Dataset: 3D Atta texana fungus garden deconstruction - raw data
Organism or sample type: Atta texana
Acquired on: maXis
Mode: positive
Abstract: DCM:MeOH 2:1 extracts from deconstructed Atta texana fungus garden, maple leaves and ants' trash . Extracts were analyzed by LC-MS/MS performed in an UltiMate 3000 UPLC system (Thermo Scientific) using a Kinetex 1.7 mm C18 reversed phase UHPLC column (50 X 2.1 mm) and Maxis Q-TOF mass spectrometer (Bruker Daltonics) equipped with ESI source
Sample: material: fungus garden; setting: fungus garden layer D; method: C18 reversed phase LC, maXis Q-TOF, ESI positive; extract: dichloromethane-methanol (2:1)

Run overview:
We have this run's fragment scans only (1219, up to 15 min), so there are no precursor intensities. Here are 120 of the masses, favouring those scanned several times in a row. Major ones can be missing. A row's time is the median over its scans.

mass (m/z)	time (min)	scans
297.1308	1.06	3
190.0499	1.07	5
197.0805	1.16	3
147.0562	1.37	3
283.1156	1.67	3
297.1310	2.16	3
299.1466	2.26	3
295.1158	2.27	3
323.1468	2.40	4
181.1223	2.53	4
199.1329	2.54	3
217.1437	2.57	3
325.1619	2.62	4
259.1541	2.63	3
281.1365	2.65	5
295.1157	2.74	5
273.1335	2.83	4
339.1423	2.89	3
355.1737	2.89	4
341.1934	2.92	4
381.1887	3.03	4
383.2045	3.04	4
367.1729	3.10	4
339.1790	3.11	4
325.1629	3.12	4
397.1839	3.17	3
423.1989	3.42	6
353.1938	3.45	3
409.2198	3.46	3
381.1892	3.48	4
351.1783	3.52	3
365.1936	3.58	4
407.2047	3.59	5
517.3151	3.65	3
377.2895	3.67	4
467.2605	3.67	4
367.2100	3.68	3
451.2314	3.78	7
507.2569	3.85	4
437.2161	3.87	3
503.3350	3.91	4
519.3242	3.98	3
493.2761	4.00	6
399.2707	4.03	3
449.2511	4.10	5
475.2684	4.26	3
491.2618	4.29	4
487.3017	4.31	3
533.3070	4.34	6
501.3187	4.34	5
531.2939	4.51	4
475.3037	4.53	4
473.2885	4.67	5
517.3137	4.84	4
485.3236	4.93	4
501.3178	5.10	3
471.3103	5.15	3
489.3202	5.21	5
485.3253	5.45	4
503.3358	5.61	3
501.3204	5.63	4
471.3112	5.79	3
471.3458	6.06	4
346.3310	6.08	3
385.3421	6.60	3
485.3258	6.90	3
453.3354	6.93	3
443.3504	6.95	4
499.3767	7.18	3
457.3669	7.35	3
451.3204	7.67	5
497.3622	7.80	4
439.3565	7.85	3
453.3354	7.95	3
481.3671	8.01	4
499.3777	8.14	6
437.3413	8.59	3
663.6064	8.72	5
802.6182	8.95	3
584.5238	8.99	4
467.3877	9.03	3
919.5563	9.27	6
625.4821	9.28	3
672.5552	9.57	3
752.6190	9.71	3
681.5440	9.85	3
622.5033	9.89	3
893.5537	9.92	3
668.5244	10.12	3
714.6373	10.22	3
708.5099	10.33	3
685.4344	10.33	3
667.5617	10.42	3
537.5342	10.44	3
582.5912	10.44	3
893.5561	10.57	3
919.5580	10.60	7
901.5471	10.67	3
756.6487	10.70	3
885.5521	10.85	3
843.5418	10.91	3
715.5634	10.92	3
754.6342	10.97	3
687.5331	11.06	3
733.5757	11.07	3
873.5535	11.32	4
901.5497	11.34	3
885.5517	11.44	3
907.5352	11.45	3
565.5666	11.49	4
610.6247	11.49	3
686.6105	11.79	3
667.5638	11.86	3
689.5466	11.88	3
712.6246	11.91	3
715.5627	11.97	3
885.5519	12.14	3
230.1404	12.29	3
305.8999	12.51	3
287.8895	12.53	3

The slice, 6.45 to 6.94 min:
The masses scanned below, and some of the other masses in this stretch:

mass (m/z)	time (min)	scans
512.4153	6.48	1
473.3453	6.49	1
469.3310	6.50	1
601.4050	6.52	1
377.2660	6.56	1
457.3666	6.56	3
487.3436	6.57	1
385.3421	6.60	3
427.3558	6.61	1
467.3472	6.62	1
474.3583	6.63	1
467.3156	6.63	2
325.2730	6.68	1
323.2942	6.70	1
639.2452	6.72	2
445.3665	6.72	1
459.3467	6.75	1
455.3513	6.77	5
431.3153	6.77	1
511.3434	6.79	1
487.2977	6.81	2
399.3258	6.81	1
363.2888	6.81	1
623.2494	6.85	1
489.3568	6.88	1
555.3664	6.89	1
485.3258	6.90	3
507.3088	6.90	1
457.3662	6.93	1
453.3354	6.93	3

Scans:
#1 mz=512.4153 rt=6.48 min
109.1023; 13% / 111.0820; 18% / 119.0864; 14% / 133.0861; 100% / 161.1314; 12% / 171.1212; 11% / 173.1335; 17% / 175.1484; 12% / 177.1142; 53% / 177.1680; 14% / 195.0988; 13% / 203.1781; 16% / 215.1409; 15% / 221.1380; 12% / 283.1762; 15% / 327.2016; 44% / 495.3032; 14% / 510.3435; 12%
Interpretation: Ion formula probably C26H58NO8+. Estimated probability 0.80.
Fragment ions:
119.0864: C9H11+
161.1314: C12H17+
175.1484: C13H19+
177.1142: C11H15NO+•
221.1380: C10H21O5+
283.1762: C12H27O7+
327.2016: C14H31O8+

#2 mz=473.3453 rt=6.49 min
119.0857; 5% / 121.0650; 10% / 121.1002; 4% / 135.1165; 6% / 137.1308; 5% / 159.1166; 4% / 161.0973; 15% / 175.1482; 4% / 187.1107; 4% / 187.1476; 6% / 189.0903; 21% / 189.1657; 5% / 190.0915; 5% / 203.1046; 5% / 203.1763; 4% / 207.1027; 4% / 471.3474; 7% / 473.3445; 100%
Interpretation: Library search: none. Formula: undetermined. Fragments with one fitting formula: 159.1166 C12H15+, 121.0650 C8H9O+, 119.0857 C9H11+.

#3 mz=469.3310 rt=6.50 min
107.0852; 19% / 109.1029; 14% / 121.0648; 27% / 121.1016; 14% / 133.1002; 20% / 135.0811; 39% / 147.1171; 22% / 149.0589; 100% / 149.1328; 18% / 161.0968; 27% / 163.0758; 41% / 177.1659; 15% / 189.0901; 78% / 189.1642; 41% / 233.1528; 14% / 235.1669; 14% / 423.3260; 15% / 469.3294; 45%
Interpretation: The ion is C30H45O4+. Estimated probability 1.00.
Fragment ions:
107.0852: C8H11+
121.0648: C8H9O+
135.0811: C9H11O+
149.0589: C9H9O2+
149.1328: C11H17+
161.0968: C11H13O+
163.0758: C10H11O2+
189.0901: C12H13O2+
189.1642: C14H21+
233.1528: C15H21O2+
423.3260: C29H43O2+ loss of CH2O2
469.3294: precursor

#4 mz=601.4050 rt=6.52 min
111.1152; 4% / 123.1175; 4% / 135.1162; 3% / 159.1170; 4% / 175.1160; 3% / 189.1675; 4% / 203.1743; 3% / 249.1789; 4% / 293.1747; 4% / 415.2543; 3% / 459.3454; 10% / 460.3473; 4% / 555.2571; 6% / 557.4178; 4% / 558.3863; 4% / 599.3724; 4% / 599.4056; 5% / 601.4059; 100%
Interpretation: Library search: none. Formula: undetermined. Fragments with one fitting formula: 159.1170 C12H15+, 123.1175 C9H15+.

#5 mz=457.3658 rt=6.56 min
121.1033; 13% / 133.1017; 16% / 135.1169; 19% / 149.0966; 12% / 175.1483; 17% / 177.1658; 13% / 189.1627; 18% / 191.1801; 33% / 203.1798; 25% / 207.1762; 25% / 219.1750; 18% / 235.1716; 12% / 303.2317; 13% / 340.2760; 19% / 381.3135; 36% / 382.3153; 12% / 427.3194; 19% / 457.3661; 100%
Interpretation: Ion C30H49O3+, likely [M+H]+ of C30H48O3; structure open. Estimated probability 0.98.
Fragment ions:
149.0966: C10H13O+
175.1483: C13H19+
189.1627: C14H21+
191.1801: C14H23+
203.1798: C15H23+
219.1750: C15H23O+
303.2317: C20H31O2+
340.2760: C24H36O+•
381.3135: C27H41O+ loss of C3H8O2
427.3194: C28H43O3+ loss of C2H6
457.3661: precursor

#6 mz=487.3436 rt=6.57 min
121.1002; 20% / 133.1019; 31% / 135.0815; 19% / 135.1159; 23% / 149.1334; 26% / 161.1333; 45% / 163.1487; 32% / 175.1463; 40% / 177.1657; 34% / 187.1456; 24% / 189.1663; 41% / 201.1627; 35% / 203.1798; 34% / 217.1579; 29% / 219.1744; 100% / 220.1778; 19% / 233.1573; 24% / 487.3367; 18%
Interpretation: Ion formula probably C30H47O5+. A better scan would help confirm this.

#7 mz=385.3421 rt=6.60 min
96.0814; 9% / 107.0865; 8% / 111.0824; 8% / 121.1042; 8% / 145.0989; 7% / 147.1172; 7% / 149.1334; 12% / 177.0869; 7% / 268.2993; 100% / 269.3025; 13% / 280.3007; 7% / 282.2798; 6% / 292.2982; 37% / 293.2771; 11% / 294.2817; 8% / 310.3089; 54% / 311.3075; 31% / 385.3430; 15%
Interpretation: Ion formula probably C22H45N2O3+. A better scan would help confirm this. Estimated probability 0.79.
Fragment ions:
96.0814: C6H10N+
268.2993: C18H38N+
280.3007: C19H38N+
282.2798: C18H36NO+
292.2982: C20H38N+ loss of C2H7NO3
310.3089: C20H40NO+ loss of C2H5NO2
385.3430: precursor

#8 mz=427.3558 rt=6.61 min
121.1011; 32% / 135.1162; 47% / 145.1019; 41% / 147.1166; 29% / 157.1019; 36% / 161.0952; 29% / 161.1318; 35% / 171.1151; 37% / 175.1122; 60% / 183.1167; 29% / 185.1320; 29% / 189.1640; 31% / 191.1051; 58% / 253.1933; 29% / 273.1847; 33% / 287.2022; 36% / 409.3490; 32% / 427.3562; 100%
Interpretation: The ion is C29H47O2+. Estimated probability 0.98.
Fragment ions:
157.1019: C12H13+
161.0952: C11H13O+
161.1318: C12H17+
175.1122: C12H15O+
183.1167: C14H15+
185.1320: C14H17+
189.1640: C14H21+
273.1847: C18H25O2+
427.3562: precursor

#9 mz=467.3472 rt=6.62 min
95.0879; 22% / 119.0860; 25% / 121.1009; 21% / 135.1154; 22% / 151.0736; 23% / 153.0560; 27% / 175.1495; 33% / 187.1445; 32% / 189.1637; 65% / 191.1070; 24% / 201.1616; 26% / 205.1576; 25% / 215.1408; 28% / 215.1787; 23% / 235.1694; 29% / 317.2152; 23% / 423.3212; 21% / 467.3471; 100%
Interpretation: Ion formula probably C26H47N2O5+.

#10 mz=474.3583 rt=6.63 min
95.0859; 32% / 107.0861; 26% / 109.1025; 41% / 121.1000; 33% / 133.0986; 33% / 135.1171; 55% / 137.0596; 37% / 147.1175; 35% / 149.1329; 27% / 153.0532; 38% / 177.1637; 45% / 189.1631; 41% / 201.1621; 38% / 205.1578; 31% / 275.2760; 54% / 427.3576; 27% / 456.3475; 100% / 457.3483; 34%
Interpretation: Ion formula probably C29H48NO4+. A better scan would help confirm this. Estimated probability 0.81.
Fragment ions:
95.0859: C7H11+
107.0861: C8H11+
137.0596: C8H9O2+
149.1329: C11H17+
177.1637: C13H21+
189.1631: C14H21+
205.1578: C14H21O+
456.3475: C29H46NO3+ loss of H2O

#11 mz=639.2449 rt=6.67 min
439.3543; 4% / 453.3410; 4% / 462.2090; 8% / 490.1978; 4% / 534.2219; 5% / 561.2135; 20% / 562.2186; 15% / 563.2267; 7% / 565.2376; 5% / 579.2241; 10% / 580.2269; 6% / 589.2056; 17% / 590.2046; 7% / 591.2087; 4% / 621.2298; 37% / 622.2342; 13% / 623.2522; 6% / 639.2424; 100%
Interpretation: Ion C35H35N4O8+, likely [M+H]+ of C35H34N4O8; structure open. Estimated probability 0.94. Class: Tetrapyrroles and derivatives.
Fragment ions:
490.1978: C27H28N3O6+
534.2219: C29H32N3O7+
561.2135: C33H29N4O5+ loss of C2H6O3
562.2186: C30H32N3O8+ loss of C5H3N
563.2267: C33H31N4O5+ loss of C2H4O3
579.2241: C33H31N4O6+ loss of C2H4O2
589.2056: C34H29N4O6+
639.2424: precursor

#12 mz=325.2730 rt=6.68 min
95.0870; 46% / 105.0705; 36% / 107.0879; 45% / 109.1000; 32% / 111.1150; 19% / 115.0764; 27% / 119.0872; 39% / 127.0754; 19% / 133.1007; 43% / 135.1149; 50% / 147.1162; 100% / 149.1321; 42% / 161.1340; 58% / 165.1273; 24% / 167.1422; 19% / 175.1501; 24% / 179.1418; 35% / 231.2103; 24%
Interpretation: Ion formula probably C20H37O3+.

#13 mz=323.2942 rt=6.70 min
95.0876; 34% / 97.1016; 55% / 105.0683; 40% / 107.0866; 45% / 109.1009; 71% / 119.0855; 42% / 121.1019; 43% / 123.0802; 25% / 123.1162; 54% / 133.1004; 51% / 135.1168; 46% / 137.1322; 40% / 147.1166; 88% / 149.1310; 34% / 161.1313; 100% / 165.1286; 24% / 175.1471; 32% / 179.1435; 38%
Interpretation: The ion is C21H39O2+. Estimated probability 0.97.
Fragment ions:
97.1016: C7H13+
109.1009: C8H13+
119.0855: C9H11+
123.0802: C8H11O+
123.1162: C9H15+
137.1322: C10H17+
175.1471: C13H19+
179.1435: C12H19O+

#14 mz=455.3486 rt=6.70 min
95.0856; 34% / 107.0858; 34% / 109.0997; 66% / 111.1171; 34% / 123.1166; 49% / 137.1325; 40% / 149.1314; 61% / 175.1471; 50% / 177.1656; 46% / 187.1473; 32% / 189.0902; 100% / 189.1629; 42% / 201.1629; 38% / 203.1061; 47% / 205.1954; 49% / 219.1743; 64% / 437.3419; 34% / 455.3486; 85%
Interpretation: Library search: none. Formula: undetermined. Fragments with one fitting formula: 137.1325 C10H17+, 123.1166 C9H15+, 111.1171 C8H15+, 107.0858 C8H11+, 95.0856 C7H11+.

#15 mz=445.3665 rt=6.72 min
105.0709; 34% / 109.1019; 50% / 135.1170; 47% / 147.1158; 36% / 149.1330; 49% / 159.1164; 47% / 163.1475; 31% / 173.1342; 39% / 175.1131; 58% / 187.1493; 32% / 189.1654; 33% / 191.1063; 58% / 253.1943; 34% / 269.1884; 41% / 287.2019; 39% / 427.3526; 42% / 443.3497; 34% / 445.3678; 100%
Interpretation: The ion is C29H49O3+.

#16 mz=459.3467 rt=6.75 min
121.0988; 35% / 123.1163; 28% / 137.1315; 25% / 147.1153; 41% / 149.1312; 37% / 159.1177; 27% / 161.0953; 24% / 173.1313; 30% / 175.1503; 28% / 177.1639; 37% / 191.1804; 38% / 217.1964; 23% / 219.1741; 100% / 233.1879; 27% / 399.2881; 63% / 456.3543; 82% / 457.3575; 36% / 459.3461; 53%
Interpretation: Ion formula probably C29H47O4+.

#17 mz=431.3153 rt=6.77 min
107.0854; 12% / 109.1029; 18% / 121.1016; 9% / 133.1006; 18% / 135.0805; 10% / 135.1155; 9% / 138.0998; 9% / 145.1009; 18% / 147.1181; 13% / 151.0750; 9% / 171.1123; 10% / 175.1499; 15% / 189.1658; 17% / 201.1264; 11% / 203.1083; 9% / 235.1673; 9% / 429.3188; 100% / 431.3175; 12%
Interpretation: The ion is C27H43O4+. Some main peaks are unassigned, so the spectrum may be mixed.

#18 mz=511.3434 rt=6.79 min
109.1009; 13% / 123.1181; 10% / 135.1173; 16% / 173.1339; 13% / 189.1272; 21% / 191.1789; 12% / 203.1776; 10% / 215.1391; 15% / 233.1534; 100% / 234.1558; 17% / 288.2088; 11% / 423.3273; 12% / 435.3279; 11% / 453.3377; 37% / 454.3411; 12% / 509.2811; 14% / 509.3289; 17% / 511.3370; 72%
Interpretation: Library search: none. Formula: undetermined. Fragments with one fitting formula: 109.1009 C8H13+.

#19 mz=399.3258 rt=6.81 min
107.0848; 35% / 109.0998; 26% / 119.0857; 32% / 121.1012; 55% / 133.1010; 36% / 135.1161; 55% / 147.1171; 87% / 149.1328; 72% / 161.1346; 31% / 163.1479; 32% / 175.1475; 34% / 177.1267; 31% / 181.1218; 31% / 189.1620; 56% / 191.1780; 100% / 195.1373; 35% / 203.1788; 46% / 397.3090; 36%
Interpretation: Ion formula probably C27H43O2+. Estimated probability 0.78.
Fragment ions:
107.0848: C8H11+
119.0857: C9H11+
149.1328: C11H17+
163.1479: C12H19+
175.1475: C13H19+
177.1267: C12H17O+
181.1218: C11H17O2+
195.1373: C12H19O2+
203.1788: C15H23+

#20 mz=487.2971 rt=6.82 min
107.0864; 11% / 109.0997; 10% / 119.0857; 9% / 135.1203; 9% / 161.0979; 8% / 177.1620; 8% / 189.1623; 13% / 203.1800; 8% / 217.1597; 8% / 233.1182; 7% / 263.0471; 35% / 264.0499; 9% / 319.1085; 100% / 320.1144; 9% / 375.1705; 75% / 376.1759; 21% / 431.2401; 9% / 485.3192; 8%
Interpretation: Ion C29H44O4P+, likely [M+H]+ of C29H43O4P; structure open. A better scan would help confirm this. Estimated probability 0.77.
Candidates for C29H43O4P [M+H]+, with the chance of each:
0.16 CC(C)(C)c1cc2c(c(C(C)(C)C)c1)OP(=O)(O)Oc1c(cc(C(C)(C)C)cc1C(C)(C)C)C2
0.84 none of these
Fragment ions:
107.0864: C8H11+
119.0857: C9H11+
203.1800: C15H23+
263.0471: C13H12O4P+
319.1085: C17H20O4P+
375.1705: C21H28O4P+

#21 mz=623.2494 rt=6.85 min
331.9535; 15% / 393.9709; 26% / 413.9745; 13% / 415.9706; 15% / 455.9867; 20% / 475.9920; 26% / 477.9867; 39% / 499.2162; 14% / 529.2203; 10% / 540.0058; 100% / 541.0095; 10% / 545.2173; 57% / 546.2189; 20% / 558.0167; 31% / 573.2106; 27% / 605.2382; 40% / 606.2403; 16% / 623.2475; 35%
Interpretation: Ion C35H35N4O7+, likely [M+H]+ of C35H34N4O7; structure open.

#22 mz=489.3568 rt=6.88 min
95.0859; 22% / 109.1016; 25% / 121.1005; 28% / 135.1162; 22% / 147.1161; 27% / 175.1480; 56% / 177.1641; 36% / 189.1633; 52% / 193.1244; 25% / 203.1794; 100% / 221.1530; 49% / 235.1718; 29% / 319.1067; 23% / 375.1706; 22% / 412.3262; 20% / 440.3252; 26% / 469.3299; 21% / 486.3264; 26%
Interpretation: Ion C30H49O5+, likely [M+H]+ of C30H48O5; structure open. Estimated probability 0.73.
Fragment ions:
95.0859: C7H11+
109.1016: C8H13+
175.1480: C13H19+
177.1641: C13H21+
189.1633: C14H21+
203.1794: C15H23+
221.1530: C14H21O2+

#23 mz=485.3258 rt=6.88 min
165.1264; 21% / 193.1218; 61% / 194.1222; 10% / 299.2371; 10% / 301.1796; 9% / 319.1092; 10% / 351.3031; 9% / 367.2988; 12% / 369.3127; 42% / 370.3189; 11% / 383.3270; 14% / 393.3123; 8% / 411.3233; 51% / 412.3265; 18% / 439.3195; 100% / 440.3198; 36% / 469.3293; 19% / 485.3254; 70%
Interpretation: Ion C30H45O5+, likely [M+H]+ of C30H44O5; structure open. Estimated probability 0.88.
Candidates for C30H44O5 [M+H]+, with the chance of each:
0.10 CC1(C(=O)O)CCC2(C)CCC3(C)C(=CC(=O)C4C5(C)CCCC(C)(C(=O)O)C5CCC43C)C2C1
0.06 C=C(C)C1CCC2(C(=O)O)CCC3(C)C(CCC4C5(C)CC(=O)OC(=O)C(C)(C)C5CCC43C)C12
0.84 none of these
Fragment ions:
165.1264: C11H17O+
193.1218: C12H17O2+
299.2371: C21H31O+
301.1796: C19H25O3+
351.3031: C26H39+
367.2988: C26H39O+
411.3233: C28H43O2+ loss of C2H2O3
439.3195: C29H43O3+ loss of CH2O2
485.3254: precursor

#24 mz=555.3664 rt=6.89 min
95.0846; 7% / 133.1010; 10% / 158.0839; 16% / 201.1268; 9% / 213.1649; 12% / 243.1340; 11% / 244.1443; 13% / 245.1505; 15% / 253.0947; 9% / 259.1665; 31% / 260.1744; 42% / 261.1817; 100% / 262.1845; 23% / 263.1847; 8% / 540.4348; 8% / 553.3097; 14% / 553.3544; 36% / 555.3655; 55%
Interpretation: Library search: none. Formula: undetermined. Fragments with one fitting formula: 95.0846 C7H11+.

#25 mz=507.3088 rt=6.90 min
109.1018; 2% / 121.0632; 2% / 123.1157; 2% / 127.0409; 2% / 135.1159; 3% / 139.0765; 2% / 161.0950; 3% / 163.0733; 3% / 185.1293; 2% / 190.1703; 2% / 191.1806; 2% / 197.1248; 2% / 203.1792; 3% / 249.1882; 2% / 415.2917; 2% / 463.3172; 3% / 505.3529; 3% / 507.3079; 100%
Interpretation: Comes out with scan 23, and together they fit one molecule, C30H44O5, as [M+H]+ there and [M+Na]+ here. So this ion is probably C30H44NaO5+.

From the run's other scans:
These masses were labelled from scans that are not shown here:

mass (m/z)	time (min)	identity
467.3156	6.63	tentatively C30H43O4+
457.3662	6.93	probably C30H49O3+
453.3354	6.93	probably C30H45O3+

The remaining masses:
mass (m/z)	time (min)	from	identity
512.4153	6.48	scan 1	tentatively C26H58NO8+
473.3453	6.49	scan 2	unknown
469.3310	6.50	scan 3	C30H45O4+
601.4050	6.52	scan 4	unknown
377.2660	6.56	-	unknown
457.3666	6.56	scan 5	probably C30H48O3 [M+H]+
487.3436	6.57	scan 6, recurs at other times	tentatively C30H47O5+ (perhaps background, or a peak's tail)
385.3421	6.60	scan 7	tentatively C22H45N2O3+
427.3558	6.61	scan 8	C29H47O2+
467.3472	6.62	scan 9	tentatively C26H47N2O5+
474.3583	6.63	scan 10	tentatively C29H48NO4+
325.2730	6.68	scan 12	tentatively C20H37O3+
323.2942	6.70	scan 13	C21H39O2+
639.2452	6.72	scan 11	probably C35H34N4O8 [M+H]+
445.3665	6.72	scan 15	probably C29H49O3+
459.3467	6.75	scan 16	tentatively C29H47O4+
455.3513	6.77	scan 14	unknown
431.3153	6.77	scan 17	probably C27H43O4+ (the spectrum may be mixed)
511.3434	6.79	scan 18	unknown
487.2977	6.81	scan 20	probably C29H43O4P [M+H]+
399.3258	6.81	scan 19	tentatively C27H43O2+
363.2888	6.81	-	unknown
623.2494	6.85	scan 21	probably C35H34N4O7 [M+H]+
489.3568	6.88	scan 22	probably C30H48O5 [M+H]+
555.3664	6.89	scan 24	unknown
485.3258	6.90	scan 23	probably C30H44O5 [M+H]+
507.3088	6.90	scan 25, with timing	probably [M+Na]+ of the molecule that gives 485.3258 (C30H44O5)

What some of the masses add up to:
- At 6.90 min, 2 masses probably come from one molecule, C30H44O5: 485.3258 [M+H]+ and 507.3088 [M+Na]+.